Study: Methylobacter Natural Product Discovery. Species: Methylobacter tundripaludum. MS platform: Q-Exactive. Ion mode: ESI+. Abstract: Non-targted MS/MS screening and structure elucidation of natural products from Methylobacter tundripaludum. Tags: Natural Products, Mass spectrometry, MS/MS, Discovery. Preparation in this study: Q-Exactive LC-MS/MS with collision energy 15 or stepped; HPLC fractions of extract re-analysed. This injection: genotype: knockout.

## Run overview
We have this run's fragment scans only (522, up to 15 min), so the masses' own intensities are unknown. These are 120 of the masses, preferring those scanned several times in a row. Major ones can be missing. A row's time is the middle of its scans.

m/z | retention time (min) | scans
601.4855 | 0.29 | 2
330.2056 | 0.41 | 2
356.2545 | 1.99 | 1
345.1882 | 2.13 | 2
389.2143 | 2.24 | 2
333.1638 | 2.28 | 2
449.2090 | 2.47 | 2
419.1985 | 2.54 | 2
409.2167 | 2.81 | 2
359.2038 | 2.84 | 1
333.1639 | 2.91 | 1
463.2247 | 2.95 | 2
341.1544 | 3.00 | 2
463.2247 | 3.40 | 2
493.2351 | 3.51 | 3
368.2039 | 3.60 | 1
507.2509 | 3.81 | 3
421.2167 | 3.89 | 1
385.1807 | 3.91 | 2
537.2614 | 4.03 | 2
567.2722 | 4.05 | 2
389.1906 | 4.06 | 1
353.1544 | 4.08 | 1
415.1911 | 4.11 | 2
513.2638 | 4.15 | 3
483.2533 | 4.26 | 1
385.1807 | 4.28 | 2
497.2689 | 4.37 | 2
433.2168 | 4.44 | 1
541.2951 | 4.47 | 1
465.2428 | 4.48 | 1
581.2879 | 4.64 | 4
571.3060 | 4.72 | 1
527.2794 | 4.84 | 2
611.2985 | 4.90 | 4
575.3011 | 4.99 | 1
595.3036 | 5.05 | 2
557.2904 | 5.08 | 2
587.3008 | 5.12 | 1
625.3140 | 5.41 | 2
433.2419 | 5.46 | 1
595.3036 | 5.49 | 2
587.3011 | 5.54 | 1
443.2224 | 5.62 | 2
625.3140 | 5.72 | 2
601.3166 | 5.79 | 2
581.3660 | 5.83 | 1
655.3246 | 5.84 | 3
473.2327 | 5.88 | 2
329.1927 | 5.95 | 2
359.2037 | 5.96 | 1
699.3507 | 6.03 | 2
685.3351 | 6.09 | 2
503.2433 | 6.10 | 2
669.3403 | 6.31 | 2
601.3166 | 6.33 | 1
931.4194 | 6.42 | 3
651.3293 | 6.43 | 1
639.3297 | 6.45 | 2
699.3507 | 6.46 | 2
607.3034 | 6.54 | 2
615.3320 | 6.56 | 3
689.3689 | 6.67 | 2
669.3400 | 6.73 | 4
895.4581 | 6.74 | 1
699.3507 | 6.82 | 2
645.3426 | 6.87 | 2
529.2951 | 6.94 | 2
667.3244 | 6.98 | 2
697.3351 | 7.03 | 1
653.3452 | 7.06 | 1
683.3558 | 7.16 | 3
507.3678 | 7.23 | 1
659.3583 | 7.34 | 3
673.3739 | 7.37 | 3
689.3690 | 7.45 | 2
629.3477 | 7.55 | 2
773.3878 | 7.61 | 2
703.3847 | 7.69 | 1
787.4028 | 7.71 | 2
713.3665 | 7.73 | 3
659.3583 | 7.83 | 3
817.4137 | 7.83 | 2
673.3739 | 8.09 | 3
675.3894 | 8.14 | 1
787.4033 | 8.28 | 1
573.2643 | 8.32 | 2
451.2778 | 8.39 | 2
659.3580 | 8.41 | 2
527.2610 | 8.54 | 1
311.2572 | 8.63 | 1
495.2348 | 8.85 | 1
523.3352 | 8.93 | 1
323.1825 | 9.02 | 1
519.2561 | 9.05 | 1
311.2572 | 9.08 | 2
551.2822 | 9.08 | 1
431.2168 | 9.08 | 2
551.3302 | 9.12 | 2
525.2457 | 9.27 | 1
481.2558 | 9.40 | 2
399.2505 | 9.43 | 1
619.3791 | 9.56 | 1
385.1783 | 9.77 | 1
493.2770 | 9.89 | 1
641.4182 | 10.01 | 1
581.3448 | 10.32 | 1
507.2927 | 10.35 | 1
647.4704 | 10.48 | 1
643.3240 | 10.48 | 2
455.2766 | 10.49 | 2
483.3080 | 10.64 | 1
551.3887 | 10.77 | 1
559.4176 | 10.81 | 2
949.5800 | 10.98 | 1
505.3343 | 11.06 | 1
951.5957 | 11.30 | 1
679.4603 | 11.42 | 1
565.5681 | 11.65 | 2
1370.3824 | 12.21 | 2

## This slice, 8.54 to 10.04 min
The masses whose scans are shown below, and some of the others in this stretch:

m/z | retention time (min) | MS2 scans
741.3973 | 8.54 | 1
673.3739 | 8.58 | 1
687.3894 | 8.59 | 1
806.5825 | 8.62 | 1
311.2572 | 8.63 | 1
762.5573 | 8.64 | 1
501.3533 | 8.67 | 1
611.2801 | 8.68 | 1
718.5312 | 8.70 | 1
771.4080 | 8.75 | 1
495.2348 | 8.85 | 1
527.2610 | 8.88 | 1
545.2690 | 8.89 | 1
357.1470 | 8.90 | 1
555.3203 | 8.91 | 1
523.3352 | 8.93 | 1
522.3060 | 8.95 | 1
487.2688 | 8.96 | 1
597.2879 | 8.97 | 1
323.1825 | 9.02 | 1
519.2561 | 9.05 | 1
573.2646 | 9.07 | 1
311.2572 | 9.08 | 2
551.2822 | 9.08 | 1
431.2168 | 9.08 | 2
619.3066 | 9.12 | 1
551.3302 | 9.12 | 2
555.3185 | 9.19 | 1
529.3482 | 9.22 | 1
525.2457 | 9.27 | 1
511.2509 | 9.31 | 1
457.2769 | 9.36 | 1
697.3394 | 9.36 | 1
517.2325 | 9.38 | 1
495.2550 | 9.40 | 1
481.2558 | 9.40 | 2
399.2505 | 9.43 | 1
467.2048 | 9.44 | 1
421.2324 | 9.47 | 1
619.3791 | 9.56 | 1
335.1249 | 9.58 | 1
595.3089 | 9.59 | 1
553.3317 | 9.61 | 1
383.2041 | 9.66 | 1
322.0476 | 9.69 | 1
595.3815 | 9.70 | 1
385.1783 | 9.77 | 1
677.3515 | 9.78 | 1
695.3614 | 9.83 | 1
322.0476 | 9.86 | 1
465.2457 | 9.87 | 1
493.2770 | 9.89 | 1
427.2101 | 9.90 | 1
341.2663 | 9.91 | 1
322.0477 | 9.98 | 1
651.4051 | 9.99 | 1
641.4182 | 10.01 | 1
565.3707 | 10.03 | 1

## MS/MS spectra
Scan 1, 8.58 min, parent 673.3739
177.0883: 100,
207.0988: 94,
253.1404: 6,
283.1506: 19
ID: Candidate ion formulas, none certain: C32H58NaO13+ 0.21.

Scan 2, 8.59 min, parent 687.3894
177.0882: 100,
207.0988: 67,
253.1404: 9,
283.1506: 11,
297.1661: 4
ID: Candidate ion formulas, none certain: C33H60NaO13+ 0.22.

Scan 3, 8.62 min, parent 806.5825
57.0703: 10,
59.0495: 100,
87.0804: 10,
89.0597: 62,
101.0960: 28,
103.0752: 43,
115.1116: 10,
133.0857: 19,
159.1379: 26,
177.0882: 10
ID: C39H84NO15+; most likely C39H80O15 as [M+NH4]+. No structure assigned. Estimated probability 0.76. Likely class: Organooxygen compounds.
Peak assignments: 159.1379 = C9H19O2+ | 133.0857 = C6H13O3+ | 115.1116 = C7H15O+ | 103.0752 = C5H11O2+ | 101.0960 = C6H13O+ | 89.0597 = C4H9O2+ | 87.0804 = C5H11O+ | 59.0495 = C3H7O+ | 57.0703 = C4H9+

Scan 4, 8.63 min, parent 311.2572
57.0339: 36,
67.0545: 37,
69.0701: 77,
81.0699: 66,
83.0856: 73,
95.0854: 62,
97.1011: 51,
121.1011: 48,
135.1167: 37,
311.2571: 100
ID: Tentatively the lipid MG 16:1 (C19H36O4, [M+H-H2O]+). Estimated probability 0.53.
Peak assignments: 311.2571 = C19H35O3+ (precursor) | 135.1167 = C10H15+ | 121.1011 = C9H13+ | 97.1011 = C7H13+ | 95.0854 = C7H11+ | 83.0856 = C6H11+ | 81.0699 = C6H9+ | 69.0701 = C5H9+ | 67.0545 = C5H7+ | 57.0339 = C3H5O+

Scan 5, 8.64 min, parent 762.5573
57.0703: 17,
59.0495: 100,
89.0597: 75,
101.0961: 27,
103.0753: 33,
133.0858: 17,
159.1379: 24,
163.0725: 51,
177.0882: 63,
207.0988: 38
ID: Ion formula probably C37H80NO14+. Estimated probability 0.80. Likely class: Organooxygen compounds. A better scan would help confirm this.
Peak assignments: 159.1379 = C9H19O2+ | 133.0858 = C6H13O3+ | 103.0753 = C5H11O2+ | 101.0961 = C6H13O+ | 89.0597 = C4H9O2+ | 59.0495 = C3H7O+ | 57.0703 = C4H9+

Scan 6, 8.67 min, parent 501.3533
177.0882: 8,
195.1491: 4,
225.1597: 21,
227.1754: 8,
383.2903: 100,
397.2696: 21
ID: Ion formula probably C26H49N2O7+. Estimated probability 0.51.
Peak assignments: 397.2696 = C21H37N2O5+ | 383.2903 = C21H39N2O4+ | 227.1754 = C12H23N2O2+ | 225.1597 = C12H21N2O2+ | 195.1491 = C11H19N2O+

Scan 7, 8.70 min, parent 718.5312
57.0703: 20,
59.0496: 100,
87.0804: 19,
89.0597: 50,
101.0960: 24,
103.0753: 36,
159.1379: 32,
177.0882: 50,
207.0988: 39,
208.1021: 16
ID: C35H76NO13+; most likely C35H72O13 as [M+NH4]+. No structure assigned. Estimated probability 0.90. Likely class: Organooxygen compounds.
Peak assignments: 159.1379 = C9H19O2+ | 103.0753 = C5H11O2+ | 101.0960 = C6H13O+ | 89.0597 = C4H9O2+ | 87.0804 = C5H11O+ | 59.0496 = C3H7O+ | 57.0703 = C4H9+

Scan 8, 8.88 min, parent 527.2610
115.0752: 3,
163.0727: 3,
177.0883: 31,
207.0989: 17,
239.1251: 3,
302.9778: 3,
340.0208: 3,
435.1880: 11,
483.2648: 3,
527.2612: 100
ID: Ion formula probably C28H40NaO8+. Estimated probability 0.65.
Peak assignments: 527.2612 = C28H40NaO8+ (precursor) | 239.1251 = C11H20NaO4+ | 163.0727 = C8H12NaO2+ | 115.0752 = C6H11O2+

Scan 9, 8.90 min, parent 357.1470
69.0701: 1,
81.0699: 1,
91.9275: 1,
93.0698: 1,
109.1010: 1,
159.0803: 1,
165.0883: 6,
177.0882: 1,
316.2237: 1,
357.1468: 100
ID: Low-mass fragments fit 109.1010 C8H13+, 93.0698 C7H9+, 81.0699 C6H9+, 69.0701 C5H9+.

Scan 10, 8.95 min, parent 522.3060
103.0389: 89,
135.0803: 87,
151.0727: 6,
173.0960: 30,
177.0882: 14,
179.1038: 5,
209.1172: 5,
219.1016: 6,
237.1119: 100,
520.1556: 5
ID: C28H44NO8+; most likely C28H40O8 as [M+NH4]+. No structure assigned. Estimated probability 0.78.
Peak assignments: 237.1119 = C13H17O4+ | 219.1016 = C13H15O3+ | 209.1172 = C12H17O3+ | 173.0960 = C12H13O+ | 135.0803 = C9H11O+ | 103.0389 = C4H7O3+

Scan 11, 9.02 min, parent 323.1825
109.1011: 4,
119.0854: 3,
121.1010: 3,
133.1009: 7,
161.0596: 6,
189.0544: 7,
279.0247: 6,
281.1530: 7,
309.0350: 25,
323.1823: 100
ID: Low-mass fragments fit 133.1009 C10H13+, 121.1010 C9H13+, 119.0854 C9H11+, 109.1011 C8H13+.

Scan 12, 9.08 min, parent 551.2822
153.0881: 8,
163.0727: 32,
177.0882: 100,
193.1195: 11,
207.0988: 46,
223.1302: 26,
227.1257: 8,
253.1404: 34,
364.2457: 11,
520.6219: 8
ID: Candidate ion formulas, none certain: C27H44NaO10+ 0.17.

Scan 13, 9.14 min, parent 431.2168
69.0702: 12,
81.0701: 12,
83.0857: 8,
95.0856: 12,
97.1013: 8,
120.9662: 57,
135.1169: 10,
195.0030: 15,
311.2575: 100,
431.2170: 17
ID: Composition C19H37NaO7P+; not identified further.

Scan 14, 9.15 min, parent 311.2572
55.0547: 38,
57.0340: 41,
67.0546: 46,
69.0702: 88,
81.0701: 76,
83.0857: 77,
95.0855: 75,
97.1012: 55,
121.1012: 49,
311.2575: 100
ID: Composition C19H35O3+; not identified further. Estimated probability 1.00. Likely class: Glycerolipids.
Peak assignments: 311.2575 = C19H35O3+ (precursor) | 121.1012 = C9H13+ | 97.1012 = C7H13+ | 95.0855 = C7H11+ | 83.0857 = C6H11+ | 81.0701 = C6H9+ | 69.0702 = C5H9+ | 67.0546 = C5H7+ | 57.0340 = C3H5O+ | 55.0547 = C4H7+

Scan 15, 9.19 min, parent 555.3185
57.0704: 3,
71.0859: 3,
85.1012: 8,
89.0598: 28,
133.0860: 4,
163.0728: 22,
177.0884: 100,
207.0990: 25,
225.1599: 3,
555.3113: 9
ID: Low-mass fragments fit 89.0598 C4H9O2+, 85.1012 C6H13+.

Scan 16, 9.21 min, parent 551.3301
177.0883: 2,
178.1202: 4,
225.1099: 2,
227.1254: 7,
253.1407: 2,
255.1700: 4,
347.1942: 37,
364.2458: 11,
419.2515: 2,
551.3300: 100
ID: Candidate ion formulas, none certain: C27H48N2NaO8+ 0.22.

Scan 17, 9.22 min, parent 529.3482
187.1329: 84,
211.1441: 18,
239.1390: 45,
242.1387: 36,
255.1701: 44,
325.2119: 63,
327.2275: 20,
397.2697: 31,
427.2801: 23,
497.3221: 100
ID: Ion formula probably C27H49N2O8+. Estimated probability 0.65.
Peak assignments: 497.3221 = C26H45N2O7+ (loss of CH4O) | 427.2801 = C22H39N2O6+ | 397.2697 = C21H37N2O5+ | 327.2275 = C17H31N2O4+ | 325.2119 = C17H29N2O4+ | 255.1701 = C13H23N2O3+ | 242.1387 = C12H20NO4+ | 239.1390 = C12H19N2O3+ | 211.1441 = C11H19N2O2+ | 187.1329 = C10H19O3+

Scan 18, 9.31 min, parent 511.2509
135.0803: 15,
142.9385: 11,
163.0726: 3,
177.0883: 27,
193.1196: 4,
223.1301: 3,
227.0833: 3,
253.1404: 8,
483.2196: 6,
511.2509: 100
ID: Ion formula probably C24H40NaO10+. Estimated probability 0.51.
Peak assignments: 511.2509 = C24H40NaO10+ (precursor) | 483.2196 = C22H36NaO10+ (loss of C2H4) | 253.1404 = C12H22NaO4+ | 223.1301 = C11H20NaO3+ | 193.1196 = C10H18NaO2+ | 163.0726 = C8H12NaO2+ | 135.0803 = C9H11O+

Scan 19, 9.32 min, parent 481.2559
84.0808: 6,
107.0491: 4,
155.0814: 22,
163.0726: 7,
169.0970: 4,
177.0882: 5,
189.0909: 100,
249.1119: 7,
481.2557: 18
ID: Low-mass fragments fit 84.0808 C5H10N+.

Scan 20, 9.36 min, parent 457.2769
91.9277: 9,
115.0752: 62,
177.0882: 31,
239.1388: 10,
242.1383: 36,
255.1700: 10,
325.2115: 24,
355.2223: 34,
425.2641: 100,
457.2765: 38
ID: No confident match or formula.

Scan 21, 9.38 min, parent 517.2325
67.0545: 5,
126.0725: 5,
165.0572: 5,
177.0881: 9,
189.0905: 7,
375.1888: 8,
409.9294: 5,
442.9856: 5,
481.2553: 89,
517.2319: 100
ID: Mass differences fit HCl to 481.2553. Low-mass fragments fit 67.0545 C5H7+.

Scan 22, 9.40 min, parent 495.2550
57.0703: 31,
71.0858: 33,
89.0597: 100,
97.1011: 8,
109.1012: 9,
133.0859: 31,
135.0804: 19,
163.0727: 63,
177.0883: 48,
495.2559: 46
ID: Low-mass fragments fit 109.1012 C8H13+, 97.1011 C7H13+, 89.0597 C4H9O2+, 71.0858 C5H11+, 57.0703 C4H9+. Candidate ion formulas, none certain: C24H40NaO9+ 0.13.

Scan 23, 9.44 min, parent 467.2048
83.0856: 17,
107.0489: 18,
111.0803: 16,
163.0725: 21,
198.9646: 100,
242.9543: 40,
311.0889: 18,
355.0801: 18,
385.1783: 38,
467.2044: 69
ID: Low-mass fragments fit 83.0856 C6H11+.

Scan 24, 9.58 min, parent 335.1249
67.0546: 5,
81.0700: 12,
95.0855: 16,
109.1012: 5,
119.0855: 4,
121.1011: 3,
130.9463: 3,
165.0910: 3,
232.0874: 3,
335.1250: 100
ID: Ion formula probably C19H20NaO4+.

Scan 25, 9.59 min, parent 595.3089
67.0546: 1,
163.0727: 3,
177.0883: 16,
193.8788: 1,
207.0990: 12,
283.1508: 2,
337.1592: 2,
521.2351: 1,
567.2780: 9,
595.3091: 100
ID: Mass differences fit C2H4 to 567.2780. Low-mass fragments fit 67.0546 C5H7+.

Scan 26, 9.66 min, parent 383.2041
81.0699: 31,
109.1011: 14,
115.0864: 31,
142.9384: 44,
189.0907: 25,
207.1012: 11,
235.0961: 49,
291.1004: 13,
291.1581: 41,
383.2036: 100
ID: Ion formula probably C18H32NaO7+. A better scan would help confirm this.

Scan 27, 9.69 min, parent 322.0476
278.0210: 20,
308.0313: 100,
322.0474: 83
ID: Candidate ion formulas, none certain: C15H13ClNO5+ 0.23.

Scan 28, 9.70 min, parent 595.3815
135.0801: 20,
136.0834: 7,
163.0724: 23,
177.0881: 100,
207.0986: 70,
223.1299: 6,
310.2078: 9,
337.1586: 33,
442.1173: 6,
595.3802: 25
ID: Unassigned.

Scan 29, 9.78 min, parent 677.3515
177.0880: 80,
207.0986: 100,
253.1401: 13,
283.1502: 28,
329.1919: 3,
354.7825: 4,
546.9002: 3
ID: Candidate ion formulas, none certain: C34H54NaO12+ 0.09.

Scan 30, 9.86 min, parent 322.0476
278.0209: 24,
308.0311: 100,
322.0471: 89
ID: Candidate ion formulas, none certain: C15H13ClNO5+ 0.23.

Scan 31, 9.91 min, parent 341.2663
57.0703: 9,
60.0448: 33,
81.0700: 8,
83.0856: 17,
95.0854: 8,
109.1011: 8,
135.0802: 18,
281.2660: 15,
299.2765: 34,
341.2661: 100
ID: Low-mass fragments fit 109.1011 C8H13+, 95.0854 C7H11+, 83.0856 C6H11+, 81.0700 C6H9+, 60.0448 C2H6NO+, 57.0703 C4H9+.

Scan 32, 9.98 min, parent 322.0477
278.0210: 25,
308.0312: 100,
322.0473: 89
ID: Candidate ion formulas, none certain: C15H13ClNO5+ 0.23.

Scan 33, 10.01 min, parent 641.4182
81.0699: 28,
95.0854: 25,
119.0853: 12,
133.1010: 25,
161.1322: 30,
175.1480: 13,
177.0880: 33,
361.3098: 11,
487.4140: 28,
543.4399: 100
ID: Mass differences fit H3PO4 to 543.4399. Low-mass fragments fit 161.1322 C12H17+, 133.1010 C10H13+, 119.0853 C9H11+, 95.0854 C7H11+, 81.0699 C6H9+.

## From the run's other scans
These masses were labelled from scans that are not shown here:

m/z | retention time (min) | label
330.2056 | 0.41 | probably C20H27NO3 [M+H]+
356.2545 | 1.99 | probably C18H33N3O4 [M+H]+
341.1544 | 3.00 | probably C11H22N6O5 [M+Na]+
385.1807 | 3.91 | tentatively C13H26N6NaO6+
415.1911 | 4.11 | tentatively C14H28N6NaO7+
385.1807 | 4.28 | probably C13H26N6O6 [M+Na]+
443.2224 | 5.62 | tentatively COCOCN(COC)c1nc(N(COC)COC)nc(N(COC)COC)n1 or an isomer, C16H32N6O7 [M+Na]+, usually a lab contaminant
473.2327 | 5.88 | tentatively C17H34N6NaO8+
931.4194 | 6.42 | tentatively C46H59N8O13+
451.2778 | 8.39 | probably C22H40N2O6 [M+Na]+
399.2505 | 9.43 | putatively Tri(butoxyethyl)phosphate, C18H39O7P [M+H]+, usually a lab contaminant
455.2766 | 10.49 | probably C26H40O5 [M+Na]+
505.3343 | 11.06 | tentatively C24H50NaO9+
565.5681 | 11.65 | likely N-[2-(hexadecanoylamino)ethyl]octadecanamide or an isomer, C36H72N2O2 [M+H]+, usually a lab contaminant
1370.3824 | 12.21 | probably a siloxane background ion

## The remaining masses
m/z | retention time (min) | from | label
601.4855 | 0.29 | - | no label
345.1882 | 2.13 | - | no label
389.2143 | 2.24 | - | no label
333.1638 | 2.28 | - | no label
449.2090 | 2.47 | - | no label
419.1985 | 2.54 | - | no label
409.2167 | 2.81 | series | probably a PEG-type polymer or detergent, one of a series with steps of C2H4O
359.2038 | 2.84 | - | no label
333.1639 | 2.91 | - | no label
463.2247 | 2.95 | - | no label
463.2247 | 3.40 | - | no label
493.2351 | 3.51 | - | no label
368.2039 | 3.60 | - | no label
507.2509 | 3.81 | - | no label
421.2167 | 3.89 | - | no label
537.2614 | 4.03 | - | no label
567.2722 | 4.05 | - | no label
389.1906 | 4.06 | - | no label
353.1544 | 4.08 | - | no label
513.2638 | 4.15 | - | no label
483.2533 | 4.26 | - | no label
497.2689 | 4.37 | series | probably a PEG-type polymer or detergent, one of a series with steps of C2H4O
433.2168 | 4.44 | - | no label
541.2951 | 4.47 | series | probably a PEG-type polymer or detergent, one of a series with steps of C2H4O
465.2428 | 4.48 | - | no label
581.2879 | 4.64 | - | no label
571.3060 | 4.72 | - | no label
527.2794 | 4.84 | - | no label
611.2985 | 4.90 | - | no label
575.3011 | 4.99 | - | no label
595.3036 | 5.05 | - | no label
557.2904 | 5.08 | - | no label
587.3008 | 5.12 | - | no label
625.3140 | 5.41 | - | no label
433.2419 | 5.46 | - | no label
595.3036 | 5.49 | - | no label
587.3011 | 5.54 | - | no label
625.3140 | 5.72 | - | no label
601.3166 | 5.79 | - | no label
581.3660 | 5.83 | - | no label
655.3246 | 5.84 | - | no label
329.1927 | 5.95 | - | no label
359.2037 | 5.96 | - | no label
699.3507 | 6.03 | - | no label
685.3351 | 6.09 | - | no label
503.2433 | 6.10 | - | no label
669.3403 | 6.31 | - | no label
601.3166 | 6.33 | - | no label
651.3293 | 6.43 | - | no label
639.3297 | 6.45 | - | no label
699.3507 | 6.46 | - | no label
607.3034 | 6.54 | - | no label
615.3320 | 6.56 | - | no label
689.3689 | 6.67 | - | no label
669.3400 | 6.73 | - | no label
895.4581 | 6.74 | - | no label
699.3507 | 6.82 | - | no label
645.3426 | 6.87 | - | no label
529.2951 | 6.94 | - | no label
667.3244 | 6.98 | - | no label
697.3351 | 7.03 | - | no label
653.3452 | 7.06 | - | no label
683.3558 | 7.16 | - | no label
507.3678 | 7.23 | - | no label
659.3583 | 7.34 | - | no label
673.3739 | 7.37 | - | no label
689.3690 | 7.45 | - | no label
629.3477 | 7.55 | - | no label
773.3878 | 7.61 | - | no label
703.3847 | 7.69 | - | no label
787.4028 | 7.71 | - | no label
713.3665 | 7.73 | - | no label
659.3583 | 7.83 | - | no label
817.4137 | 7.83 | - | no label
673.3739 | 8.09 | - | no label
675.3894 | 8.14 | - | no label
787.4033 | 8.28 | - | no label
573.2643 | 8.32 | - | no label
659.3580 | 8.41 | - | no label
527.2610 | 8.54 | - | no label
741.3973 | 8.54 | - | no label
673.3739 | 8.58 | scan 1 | no label
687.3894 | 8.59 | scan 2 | no label
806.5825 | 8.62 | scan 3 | probably C39H80O15 [M+NH4]+
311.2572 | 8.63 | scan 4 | tentatively MG 16:1, C19H36O4 [M+H-H2O]+
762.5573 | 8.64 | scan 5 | tentatively C37H80NO14+
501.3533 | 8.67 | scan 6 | tentatively C26H49N2O7+
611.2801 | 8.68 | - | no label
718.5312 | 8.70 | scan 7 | probably C35H72O13 [M+NH4]+
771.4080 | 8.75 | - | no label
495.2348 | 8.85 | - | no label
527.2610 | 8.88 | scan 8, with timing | probably [M+Na]+ of the molecule that gives 522.3060 (C28H40O8)
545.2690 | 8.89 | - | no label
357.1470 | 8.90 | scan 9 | no label
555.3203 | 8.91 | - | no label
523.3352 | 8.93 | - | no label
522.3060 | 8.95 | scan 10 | probably C28H40O8 [M+NH4]+
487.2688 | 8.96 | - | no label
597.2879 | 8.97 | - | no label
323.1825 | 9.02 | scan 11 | no label
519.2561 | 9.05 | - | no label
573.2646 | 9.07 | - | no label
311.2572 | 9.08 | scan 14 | C19H35O3+
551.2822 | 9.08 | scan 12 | no label
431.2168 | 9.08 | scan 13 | probably C19H37NaO7P+
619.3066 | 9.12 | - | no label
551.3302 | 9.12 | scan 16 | no label
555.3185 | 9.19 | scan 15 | no label
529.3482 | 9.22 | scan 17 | tentatively C27H49N2O8+
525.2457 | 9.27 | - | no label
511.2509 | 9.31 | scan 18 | tentatively C24H40NaO10+
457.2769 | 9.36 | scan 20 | no label
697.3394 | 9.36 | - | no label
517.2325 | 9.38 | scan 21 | no label
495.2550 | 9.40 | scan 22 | no label
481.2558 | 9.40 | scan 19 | no label
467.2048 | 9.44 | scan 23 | no label
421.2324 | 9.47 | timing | probably [M+Na]+ of the molecule that gives 399.2505 (putatively Tri(butoxyethyl)phosphate), usually a lab contaminant
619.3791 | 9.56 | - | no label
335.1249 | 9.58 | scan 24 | tentatively C19H20NaO4+
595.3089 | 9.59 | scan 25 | no label
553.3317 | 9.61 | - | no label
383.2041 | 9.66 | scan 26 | tentatively C18H32NaO7+
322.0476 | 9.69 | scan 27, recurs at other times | no label (perhaps background, or a peak's tail)
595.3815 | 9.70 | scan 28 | no label
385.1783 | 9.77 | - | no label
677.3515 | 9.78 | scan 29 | no label
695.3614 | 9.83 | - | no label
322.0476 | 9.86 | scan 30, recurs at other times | no label (perhaps background, or a peak's tail)
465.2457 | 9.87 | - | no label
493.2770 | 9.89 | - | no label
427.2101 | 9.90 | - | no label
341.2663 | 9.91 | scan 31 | no label
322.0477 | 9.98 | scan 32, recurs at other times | no label (perhaps background, or a peak's tail)
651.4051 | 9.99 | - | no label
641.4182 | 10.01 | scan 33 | no label
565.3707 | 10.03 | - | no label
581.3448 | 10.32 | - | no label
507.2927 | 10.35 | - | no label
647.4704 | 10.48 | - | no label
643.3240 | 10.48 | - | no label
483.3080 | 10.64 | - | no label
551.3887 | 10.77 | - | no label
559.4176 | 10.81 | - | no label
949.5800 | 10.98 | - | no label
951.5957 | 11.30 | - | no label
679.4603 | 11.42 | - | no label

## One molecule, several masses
- At 8.95 min, 2 masses probably come from one molecule, C28H40O8: 522.3060 [M+NH4]+ and 527.2610 [M+Na]+.
- At 9.43 min, 2 masses probably come from one molecule, putatively Tri(butoxyethyl)phosphate (C18H39O7P), usually a lab contaminant: 399.2505 [M+H]+ and 421.2324 [M+Na]+.